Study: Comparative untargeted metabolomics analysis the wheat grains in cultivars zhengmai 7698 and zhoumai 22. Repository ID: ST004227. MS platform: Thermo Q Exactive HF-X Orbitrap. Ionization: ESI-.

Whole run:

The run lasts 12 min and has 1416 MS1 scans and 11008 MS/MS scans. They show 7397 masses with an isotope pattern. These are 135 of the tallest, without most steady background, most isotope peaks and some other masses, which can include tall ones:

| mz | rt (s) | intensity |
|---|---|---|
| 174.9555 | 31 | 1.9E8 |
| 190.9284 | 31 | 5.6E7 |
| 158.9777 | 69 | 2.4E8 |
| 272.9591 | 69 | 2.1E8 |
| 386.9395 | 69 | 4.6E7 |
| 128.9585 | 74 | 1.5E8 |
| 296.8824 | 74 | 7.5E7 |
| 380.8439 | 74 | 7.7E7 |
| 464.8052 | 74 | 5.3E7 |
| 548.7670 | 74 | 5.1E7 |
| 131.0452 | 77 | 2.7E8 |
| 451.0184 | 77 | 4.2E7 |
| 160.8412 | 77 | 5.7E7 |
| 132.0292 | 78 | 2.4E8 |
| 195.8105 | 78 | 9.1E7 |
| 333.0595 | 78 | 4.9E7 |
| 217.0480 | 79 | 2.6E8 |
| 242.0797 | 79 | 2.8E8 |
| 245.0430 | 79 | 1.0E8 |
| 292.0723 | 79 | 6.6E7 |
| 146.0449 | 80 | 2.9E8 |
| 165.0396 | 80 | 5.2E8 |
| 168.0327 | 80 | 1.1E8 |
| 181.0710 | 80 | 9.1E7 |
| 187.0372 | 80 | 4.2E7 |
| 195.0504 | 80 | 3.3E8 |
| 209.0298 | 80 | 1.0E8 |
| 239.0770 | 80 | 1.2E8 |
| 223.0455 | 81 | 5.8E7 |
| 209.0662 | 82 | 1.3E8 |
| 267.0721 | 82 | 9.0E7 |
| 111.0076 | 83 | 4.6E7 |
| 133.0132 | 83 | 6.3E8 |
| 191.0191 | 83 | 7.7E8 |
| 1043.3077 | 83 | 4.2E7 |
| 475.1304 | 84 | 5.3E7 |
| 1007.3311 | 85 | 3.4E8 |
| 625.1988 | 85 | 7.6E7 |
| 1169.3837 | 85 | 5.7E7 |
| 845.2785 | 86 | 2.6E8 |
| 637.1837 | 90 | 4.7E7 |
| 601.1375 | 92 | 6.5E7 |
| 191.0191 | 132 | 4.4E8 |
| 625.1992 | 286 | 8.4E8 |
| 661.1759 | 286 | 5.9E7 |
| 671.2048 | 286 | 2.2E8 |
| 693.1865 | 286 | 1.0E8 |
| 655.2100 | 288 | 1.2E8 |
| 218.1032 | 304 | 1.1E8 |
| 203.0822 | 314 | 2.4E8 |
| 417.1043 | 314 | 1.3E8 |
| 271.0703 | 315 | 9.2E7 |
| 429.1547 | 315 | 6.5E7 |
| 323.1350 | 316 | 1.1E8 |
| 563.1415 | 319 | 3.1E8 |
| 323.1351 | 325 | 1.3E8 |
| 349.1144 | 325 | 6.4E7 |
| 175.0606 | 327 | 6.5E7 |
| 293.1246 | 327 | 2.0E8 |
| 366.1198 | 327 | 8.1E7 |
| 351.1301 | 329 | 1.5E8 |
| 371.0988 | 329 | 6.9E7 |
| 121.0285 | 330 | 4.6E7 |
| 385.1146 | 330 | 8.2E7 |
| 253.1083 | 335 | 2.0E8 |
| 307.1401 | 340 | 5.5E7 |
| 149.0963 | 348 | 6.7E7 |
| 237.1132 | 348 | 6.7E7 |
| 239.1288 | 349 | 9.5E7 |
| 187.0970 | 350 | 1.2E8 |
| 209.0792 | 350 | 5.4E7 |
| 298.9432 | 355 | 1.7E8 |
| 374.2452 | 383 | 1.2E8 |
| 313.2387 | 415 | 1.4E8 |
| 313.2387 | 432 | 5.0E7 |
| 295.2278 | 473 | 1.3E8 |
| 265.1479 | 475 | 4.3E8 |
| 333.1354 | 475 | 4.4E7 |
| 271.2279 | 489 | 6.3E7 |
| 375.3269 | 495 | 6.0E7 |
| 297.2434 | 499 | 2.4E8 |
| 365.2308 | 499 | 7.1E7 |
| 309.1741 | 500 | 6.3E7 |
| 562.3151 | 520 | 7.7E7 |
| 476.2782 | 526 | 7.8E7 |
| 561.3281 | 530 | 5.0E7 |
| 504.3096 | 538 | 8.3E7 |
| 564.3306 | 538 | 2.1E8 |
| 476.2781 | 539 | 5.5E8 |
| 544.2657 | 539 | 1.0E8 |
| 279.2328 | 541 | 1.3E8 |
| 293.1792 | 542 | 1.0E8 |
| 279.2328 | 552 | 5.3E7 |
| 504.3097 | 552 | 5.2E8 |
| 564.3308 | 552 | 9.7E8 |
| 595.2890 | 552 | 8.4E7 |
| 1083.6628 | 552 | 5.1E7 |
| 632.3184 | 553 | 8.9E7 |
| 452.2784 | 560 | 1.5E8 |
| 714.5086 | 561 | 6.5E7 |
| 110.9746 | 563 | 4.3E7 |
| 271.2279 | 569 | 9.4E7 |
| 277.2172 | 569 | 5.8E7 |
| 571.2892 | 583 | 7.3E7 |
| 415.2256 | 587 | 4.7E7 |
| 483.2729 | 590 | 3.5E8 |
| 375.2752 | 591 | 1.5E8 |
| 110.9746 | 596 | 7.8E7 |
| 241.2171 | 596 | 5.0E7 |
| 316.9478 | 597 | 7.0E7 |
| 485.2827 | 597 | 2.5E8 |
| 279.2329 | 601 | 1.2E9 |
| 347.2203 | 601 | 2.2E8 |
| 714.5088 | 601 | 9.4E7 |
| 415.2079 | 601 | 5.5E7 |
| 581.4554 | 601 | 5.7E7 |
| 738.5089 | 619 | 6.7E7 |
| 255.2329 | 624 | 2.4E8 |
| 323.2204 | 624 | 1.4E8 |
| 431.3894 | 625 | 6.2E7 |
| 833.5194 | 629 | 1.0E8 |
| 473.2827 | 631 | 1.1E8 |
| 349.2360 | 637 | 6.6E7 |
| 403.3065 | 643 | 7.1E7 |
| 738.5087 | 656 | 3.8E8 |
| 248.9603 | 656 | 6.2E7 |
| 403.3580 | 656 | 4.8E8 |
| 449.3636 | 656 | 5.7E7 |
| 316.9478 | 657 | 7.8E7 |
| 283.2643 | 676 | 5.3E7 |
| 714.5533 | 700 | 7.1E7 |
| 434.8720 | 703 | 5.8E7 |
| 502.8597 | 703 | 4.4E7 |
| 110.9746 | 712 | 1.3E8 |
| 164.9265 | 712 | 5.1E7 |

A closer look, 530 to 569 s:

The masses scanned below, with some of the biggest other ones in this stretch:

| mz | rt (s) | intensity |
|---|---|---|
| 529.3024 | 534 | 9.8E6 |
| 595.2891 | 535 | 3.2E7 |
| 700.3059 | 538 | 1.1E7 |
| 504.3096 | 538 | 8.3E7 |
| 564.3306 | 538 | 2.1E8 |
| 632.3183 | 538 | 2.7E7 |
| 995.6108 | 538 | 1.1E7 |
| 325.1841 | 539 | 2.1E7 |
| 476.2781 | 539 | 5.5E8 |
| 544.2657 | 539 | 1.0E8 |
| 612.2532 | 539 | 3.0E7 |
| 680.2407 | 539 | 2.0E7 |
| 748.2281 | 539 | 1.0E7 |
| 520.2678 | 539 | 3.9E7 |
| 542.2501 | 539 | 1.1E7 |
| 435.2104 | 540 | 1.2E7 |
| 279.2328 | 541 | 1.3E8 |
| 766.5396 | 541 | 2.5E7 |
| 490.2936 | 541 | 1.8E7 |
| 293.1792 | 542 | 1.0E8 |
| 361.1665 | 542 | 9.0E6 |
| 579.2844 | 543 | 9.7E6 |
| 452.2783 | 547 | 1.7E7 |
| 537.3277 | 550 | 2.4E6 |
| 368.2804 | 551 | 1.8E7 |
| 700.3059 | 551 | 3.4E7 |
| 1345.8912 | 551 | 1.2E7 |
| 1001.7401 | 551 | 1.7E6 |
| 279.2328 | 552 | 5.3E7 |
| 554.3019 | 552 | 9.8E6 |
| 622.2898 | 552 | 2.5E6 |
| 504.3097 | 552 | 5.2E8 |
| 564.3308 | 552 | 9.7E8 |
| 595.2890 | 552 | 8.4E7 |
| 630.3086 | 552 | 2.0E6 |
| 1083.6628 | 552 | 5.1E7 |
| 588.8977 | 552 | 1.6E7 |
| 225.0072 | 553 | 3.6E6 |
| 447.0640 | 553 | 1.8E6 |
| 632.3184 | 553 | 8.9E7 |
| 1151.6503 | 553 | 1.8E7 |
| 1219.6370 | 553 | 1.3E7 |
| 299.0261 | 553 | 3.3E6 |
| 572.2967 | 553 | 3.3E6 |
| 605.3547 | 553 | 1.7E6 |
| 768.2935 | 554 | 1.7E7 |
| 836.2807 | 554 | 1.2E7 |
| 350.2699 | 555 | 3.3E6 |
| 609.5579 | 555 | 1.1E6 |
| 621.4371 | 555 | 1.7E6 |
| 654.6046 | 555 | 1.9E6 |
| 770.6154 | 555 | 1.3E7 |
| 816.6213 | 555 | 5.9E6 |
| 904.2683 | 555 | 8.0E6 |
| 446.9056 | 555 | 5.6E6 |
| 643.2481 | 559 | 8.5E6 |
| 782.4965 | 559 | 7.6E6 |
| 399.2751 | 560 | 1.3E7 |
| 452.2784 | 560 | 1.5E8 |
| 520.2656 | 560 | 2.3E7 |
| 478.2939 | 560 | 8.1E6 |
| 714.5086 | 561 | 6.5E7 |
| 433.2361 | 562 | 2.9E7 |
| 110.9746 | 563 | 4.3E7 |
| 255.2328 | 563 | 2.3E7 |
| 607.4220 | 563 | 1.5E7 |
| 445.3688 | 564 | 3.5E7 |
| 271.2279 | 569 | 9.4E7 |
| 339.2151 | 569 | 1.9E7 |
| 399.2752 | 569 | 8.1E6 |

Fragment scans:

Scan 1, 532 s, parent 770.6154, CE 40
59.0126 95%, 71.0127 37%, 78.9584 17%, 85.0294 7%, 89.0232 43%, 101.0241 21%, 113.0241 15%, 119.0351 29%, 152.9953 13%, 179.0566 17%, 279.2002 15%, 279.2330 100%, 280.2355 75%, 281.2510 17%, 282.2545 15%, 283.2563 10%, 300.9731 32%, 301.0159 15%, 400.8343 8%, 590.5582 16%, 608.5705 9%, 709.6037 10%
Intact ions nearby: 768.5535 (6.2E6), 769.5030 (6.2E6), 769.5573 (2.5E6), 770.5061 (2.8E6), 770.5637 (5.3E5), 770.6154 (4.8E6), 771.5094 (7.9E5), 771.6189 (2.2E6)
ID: Tentative composition C44H84NO9-.
Peak assignments:
- 59.0126: C2H3O2-
- 71.0127: C3H3O2-
- 85.0294: C4H5O2-
- 89.0232: C3H5O3-
- 101.0241: C4H5O3-
- 113.0241: C5H5O3-
- 119.0351: C4H7O4-
- 179.0566: C9H9NO3-•

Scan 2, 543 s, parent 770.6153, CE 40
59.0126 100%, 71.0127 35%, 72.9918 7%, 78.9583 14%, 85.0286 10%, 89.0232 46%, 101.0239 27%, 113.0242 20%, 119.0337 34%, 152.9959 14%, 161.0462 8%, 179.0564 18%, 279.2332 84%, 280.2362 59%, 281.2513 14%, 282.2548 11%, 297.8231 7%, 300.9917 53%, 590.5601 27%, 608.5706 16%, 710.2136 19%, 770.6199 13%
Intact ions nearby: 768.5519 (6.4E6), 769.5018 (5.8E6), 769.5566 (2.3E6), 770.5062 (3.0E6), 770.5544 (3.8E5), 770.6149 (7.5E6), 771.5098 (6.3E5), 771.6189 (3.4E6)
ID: Likely the lipid HexCer 38:1;O3 (C44H85NO9, [M-H]-).
Peak assignments:
- 59.0126: C2H3O2-
- 71.0127: C3H3O2-
- 72.9918: C2HO3-
- 85.0286: C4H5O2-
- 89.0232: C3H5O3-
- 101.0239: C4H5O3-
- 113.0242: C5H5O3-
- 119.0337: C4H7O4-

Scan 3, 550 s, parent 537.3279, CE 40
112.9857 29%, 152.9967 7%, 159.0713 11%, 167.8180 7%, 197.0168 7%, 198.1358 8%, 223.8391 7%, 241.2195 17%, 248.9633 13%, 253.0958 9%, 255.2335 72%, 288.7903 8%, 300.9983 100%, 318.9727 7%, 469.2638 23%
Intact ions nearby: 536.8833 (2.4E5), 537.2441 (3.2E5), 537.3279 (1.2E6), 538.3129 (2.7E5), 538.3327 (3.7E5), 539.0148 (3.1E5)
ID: Tentative composition C26H49O11-. This scan alone may not settle the call. Much of the strong signal is not assigned to this ion.

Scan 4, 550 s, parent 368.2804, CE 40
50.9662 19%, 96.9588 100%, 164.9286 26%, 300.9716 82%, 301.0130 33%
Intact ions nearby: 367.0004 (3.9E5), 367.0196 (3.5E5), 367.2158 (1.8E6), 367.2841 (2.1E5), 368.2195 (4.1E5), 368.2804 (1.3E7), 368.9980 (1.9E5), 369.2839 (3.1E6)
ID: Tentative composition C21H38NO4-. This ion alone may not settle the call.

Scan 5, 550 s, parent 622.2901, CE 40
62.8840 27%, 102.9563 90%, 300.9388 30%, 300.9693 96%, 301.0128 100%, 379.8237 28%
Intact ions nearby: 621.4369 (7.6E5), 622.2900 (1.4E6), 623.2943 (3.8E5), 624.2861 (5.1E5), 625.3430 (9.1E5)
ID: Tentative composition C27H51ClNNaO9P-. This ion alone may not settle the call.

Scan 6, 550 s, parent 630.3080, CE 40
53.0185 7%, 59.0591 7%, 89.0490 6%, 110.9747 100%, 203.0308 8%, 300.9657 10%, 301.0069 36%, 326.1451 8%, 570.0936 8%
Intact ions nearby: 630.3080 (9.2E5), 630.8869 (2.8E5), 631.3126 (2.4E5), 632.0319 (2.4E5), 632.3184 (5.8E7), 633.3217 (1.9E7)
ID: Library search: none. Candidate ion formulas, none certain: C29H50N3O8P2- 0.12.

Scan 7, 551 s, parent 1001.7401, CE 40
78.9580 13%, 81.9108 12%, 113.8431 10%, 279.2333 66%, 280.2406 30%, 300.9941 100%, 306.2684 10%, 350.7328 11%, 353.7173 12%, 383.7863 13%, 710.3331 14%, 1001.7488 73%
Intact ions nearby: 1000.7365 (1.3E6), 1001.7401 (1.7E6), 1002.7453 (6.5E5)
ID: Tentative composition C59H103NO9P-. What was isolated is the M+1 isotope of that ion.

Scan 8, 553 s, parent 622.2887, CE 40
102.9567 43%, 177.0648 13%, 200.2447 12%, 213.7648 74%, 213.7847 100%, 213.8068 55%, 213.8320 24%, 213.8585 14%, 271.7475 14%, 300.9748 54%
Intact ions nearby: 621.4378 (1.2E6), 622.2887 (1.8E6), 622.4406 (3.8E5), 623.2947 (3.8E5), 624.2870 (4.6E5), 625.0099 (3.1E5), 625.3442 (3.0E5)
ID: Tentative composition C27H51ClNNaO9P-. This ion alone may not settle the call. Much of the strong signal is not assigned to this ion.

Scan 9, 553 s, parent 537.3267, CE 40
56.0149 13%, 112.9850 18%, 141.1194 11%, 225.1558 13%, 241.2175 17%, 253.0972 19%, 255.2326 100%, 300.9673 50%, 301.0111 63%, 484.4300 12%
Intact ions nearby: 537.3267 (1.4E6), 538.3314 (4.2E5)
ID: Tentative composition C26H49O11-. This scan alone may not settle the call. Much of the strong signal is not assigned to this ion.

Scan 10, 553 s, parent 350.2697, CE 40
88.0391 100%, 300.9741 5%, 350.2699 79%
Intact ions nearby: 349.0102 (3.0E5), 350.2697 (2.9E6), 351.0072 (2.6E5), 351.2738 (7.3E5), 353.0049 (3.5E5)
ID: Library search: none. Candidate ion formulas, none certain: C21H36NO3- 0.88. Top candidate: [M-H]- of C21H37NO3.

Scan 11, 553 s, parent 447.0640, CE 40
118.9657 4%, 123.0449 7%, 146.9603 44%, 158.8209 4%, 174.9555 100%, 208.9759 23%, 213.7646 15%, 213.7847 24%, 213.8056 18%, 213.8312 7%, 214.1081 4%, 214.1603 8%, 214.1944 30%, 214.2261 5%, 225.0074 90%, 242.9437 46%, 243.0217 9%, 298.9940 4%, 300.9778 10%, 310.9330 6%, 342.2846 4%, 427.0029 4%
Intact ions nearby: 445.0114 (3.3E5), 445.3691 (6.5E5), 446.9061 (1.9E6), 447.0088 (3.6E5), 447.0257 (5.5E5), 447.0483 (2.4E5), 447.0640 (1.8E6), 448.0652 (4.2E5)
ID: Likely inorganic or metal-containing ion. The spectrum may be mixed.

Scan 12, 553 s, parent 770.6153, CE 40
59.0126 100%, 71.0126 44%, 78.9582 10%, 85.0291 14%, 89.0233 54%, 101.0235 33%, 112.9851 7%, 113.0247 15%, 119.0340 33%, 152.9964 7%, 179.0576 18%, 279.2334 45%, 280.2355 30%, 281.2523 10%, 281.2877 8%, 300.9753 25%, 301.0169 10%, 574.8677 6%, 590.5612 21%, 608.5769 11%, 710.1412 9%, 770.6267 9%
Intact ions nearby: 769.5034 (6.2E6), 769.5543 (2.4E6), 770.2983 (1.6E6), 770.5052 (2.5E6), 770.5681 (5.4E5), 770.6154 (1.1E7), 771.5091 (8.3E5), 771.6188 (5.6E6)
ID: Likely the lipid HexCer 38:1;O3 (C44H85NO9, [M-H]-).
Peak assignments:
- 59.0126: C2H3O2-
- 71.0126: C3H3O2-
- 85.0291: C4H5O2-
- 89.0233: C3H5O3-
- 101.0235: C4H5O3-
- 119.0340: C4H7O4-
- 179.0576: C9H9NO3-•
- 590.5612: C42H72N-

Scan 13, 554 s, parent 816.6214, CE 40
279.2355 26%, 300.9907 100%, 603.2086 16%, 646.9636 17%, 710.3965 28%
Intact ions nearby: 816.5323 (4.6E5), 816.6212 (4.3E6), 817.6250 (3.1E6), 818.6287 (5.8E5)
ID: Comes out with scan 2, and together they fit one molecule, C44H85NO9, as [M-H]- there and [M+HCOO]- here. So this ion is probably C45H86NO11-.

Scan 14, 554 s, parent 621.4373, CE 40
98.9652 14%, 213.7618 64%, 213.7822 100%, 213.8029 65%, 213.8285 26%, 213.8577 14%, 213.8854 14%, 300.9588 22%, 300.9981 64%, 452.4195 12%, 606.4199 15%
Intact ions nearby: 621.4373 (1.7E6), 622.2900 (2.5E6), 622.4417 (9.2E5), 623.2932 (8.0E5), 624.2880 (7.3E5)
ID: Tentative composition C36H61O8-. Much of the strong signal is not assigned to this ion.

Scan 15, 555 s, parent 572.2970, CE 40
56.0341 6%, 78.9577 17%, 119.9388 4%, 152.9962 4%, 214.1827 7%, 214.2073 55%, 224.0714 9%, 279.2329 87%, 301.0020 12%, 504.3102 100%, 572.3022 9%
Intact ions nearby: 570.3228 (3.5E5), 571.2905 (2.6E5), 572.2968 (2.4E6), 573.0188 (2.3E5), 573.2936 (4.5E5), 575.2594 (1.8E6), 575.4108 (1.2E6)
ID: Tentative composition C26H48NNaO9P-. This ion alone may not settle the call.

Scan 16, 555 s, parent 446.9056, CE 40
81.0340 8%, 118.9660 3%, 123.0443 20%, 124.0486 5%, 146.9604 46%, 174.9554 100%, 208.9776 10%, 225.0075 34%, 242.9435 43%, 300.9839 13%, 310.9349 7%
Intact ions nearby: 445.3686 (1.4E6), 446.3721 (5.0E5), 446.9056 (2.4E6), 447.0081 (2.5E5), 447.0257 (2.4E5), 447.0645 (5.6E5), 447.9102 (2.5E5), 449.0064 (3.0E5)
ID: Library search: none. No formula scored well.

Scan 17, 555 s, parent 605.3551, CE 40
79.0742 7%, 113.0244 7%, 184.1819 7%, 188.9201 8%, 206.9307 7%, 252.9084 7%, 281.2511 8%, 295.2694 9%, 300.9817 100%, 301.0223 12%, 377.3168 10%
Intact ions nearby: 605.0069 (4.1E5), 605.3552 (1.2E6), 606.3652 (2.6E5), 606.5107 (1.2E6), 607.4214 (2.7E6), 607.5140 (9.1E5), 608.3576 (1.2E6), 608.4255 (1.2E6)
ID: Tentative composition C30H53O12-.

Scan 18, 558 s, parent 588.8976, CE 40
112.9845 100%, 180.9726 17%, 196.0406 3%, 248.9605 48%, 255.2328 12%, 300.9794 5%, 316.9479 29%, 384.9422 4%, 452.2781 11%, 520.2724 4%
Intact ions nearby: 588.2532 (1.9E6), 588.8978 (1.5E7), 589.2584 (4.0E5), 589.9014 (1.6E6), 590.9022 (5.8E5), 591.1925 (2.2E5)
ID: Likely inorganic or metal-containing ion.

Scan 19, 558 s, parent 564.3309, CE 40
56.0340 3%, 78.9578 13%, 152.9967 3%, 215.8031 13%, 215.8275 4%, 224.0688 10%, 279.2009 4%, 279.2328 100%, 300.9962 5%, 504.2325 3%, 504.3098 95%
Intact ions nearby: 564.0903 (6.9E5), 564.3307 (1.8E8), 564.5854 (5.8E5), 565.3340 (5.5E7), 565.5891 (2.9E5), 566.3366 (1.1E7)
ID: Tentative composition C27H51NO9P-. This ion alone may not settle the call.

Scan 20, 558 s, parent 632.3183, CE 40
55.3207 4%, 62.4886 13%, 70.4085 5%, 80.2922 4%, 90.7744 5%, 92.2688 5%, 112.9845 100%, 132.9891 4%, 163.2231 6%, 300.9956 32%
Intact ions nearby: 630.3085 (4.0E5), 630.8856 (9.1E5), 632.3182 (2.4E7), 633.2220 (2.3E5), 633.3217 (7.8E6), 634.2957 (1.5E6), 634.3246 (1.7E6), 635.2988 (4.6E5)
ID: The ion is C28H52NNaO11P-. This ion alone may not settle the call.
Peak assignments:
- 112.9845: C2H2NaO4-

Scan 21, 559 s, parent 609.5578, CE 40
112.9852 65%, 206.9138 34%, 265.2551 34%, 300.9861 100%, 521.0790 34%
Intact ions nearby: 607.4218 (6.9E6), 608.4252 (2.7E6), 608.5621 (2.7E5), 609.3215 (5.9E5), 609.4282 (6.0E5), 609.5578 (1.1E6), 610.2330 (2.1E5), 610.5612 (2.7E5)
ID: Likely inorganic or metal-containing ion. This scan alone may not settle the call. The spectrum may be mixed.

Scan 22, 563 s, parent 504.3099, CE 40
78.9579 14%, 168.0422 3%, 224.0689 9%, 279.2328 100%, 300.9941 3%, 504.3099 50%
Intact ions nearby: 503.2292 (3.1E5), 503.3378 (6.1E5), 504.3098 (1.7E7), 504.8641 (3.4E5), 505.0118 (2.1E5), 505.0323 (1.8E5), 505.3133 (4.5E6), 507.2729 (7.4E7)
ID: Tentative composition C25H47NO7P-. This ion alone may not settle the call.

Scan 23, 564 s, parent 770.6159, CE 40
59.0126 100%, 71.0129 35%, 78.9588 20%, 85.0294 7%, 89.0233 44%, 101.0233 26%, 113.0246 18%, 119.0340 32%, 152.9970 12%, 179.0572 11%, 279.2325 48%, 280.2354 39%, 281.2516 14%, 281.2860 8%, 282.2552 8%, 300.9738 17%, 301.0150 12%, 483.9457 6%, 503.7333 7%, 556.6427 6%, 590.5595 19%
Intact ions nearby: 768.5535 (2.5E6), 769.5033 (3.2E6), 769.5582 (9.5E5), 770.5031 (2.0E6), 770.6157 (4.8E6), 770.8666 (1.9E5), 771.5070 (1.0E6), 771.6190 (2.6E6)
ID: Likely the lipid HexCer 38:1;O3 (C44H85NO9, [M-H]-).
Peak assignments:
- 59.0126: C2H3O2-
- 71.0129: C3H3O2-
- 85.0294: C4H5O2-
- 89.0233: C3H5O3-
- 101.0233: C4H5O3-
- 119.0340: C4H7O4-
- 179.0572: C9H9NO3-•

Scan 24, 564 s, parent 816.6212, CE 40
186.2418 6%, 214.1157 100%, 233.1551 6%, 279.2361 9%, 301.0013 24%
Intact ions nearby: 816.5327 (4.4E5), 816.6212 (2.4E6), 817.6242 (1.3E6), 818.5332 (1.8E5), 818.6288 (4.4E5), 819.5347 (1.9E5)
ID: This mass peaks at the same time as that of scan 2, and the two masses fit one molecule, C44H85NO9, as [M-H]- there and [M+HCOO]- here. So this ion is probably C45H86NO11-.

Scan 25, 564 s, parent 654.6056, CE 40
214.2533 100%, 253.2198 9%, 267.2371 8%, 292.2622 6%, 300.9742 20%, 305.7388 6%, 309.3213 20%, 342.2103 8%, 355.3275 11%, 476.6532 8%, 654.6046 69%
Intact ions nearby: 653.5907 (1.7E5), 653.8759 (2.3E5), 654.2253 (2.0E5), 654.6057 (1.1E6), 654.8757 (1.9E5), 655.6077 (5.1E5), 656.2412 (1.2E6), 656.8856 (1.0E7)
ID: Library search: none. Candidate ion formulas, none certain: C40H80NO5- 0.54. Top candidate: [M+CH3COO]- of C38H77NO3. Under C40H80NO5-: peaks explained: 292.2622 C19H34NO-, 214.2533 C14H32N-.

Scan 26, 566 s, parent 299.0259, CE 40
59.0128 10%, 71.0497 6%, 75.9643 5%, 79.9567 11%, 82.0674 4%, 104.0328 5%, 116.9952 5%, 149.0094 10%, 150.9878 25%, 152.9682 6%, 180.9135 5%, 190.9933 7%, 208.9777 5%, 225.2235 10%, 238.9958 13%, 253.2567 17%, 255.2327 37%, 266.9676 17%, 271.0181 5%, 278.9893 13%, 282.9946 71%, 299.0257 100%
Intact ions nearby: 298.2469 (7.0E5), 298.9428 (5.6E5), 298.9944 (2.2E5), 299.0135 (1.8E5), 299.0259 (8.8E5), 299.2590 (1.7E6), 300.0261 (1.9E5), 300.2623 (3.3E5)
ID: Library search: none. No formula scored well. The spectrum may be mixed.

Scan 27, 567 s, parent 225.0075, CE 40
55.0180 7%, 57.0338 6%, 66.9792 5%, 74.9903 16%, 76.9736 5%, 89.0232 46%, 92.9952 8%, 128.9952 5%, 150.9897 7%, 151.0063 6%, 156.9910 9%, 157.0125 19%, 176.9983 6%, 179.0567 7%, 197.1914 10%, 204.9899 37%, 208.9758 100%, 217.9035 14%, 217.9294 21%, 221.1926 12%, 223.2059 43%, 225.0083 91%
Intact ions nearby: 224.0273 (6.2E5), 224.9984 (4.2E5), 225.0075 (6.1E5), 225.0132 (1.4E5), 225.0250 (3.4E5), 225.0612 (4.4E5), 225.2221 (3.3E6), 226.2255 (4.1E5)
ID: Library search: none. No formula scored well. The spectrum may be mixed.

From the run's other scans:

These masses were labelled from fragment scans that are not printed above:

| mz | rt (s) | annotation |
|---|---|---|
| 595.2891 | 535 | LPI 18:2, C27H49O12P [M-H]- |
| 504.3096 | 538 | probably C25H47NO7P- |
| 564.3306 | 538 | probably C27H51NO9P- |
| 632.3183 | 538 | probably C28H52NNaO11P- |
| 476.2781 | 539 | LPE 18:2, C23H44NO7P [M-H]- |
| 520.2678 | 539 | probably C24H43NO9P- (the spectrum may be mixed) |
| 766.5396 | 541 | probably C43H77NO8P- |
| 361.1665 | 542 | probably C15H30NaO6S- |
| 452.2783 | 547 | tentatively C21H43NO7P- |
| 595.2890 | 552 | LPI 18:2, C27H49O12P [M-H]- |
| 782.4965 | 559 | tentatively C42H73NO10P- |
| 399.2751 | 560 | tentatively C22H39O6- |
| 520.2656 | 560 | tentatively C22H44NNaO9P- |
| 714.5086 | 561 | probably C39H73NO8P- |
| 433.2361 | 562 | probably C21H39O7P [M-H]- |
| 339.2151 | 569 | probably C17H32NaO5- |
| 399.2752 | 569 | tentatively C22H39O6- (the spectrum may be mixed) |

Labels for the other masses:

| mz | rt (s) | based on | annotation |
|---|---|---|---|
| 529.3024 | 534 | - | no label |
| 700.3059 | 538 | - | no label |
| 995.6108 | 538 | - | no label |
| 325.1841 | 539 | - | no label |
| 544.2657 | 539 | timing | probably [M-H+HCOONa]- of the molecule that gives 476.2781 (LPE 18:2) |
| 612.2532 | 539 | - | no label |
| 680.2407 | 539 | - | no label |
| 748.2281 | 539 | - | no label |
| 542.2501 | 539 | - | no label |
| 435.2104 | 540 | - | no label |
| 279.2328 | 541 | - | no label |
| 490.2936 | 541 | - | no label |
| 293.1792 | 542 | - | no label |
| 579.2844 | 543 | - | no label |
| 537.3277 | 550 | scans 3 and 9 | tentatively C26H49O11- (the spectrum may be mixed) |
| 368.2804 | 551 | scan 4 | tentatively C21H38NO4- |
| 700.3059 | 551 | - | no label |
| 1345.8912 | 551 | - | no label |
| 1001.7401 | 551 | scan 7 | perhaps an isotope peak of C59H103NO9P- |
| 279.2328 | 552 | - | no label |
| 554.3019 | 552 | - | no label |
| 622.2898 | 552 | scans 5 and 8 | tentatively C27H51ClNNaO9P- |
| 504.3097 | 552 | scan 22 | tentatively C25H47NO7P- |
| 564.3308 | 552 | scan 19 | tentatively C27H51NO9P- |
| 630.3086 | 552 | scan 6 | no label |
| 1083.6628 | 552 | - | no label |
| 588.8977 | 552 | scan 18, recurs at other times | probably an inorganic or metal-containing ion (perhaps background, or a peak's tail) |
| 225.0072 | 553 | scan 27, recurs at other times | no label (perhaps background, or a peak's tail) |
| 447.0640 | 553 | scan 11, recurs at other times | probably an inorganic or metal-containing ion (perhaps background, or a peak's tail) |
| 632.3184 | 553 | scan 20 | probably C28H52NNaO11P- |
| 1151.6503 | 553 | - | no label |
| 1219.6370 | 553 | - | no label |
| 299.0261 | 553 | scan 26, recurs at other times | no label (perhaps background, or a peak's tail) |
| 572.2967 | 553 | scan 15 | tentatively C26H48NNaO9P- |
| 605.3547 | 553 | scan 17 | tentatively C30H53O12- |
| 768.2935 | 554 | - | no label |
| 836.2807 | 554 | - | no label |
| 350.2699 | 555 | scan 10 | no label |
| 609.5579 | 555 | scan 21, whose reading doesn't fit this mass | no label |
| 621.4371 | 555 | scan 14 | tentatively C36H61O8- (the spectrum may be mixed) |
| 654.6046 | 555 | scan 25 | no label |
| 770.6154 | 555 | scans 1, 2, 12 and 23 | likely HexCer 38:1;O3, C44H85NO9 [M-H]- |
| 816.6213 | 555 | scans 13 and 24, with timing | probably [M+HCOO]- of the molecule that gives 770.6154 (likely HexCer 38:1;O3) |
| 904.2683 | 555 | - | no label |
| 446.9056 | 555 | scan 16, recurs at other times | no label (perhaps background, or a peak's tail) |
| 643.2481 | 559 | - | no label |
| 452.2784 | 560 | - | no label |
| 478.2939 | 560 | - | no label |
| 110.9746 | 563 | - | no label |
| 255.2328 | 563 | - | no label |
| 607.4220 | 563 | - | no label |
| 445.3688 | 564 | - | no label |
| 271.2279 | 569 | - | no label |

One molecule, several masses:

- At 539 s, 2 masses probably come from one molecule, LPE 18:2 (C23H44NO7P): 476.2781 [M-H]- and 544.2657 [M-H+HCOONa]-.
- At 555 s, 2 masses probably come from one molecule, likely HexCer 38:1;O3 (C44H85NO9): 770.6154 [M-H]- and 816.6213 [M+HCOO]-.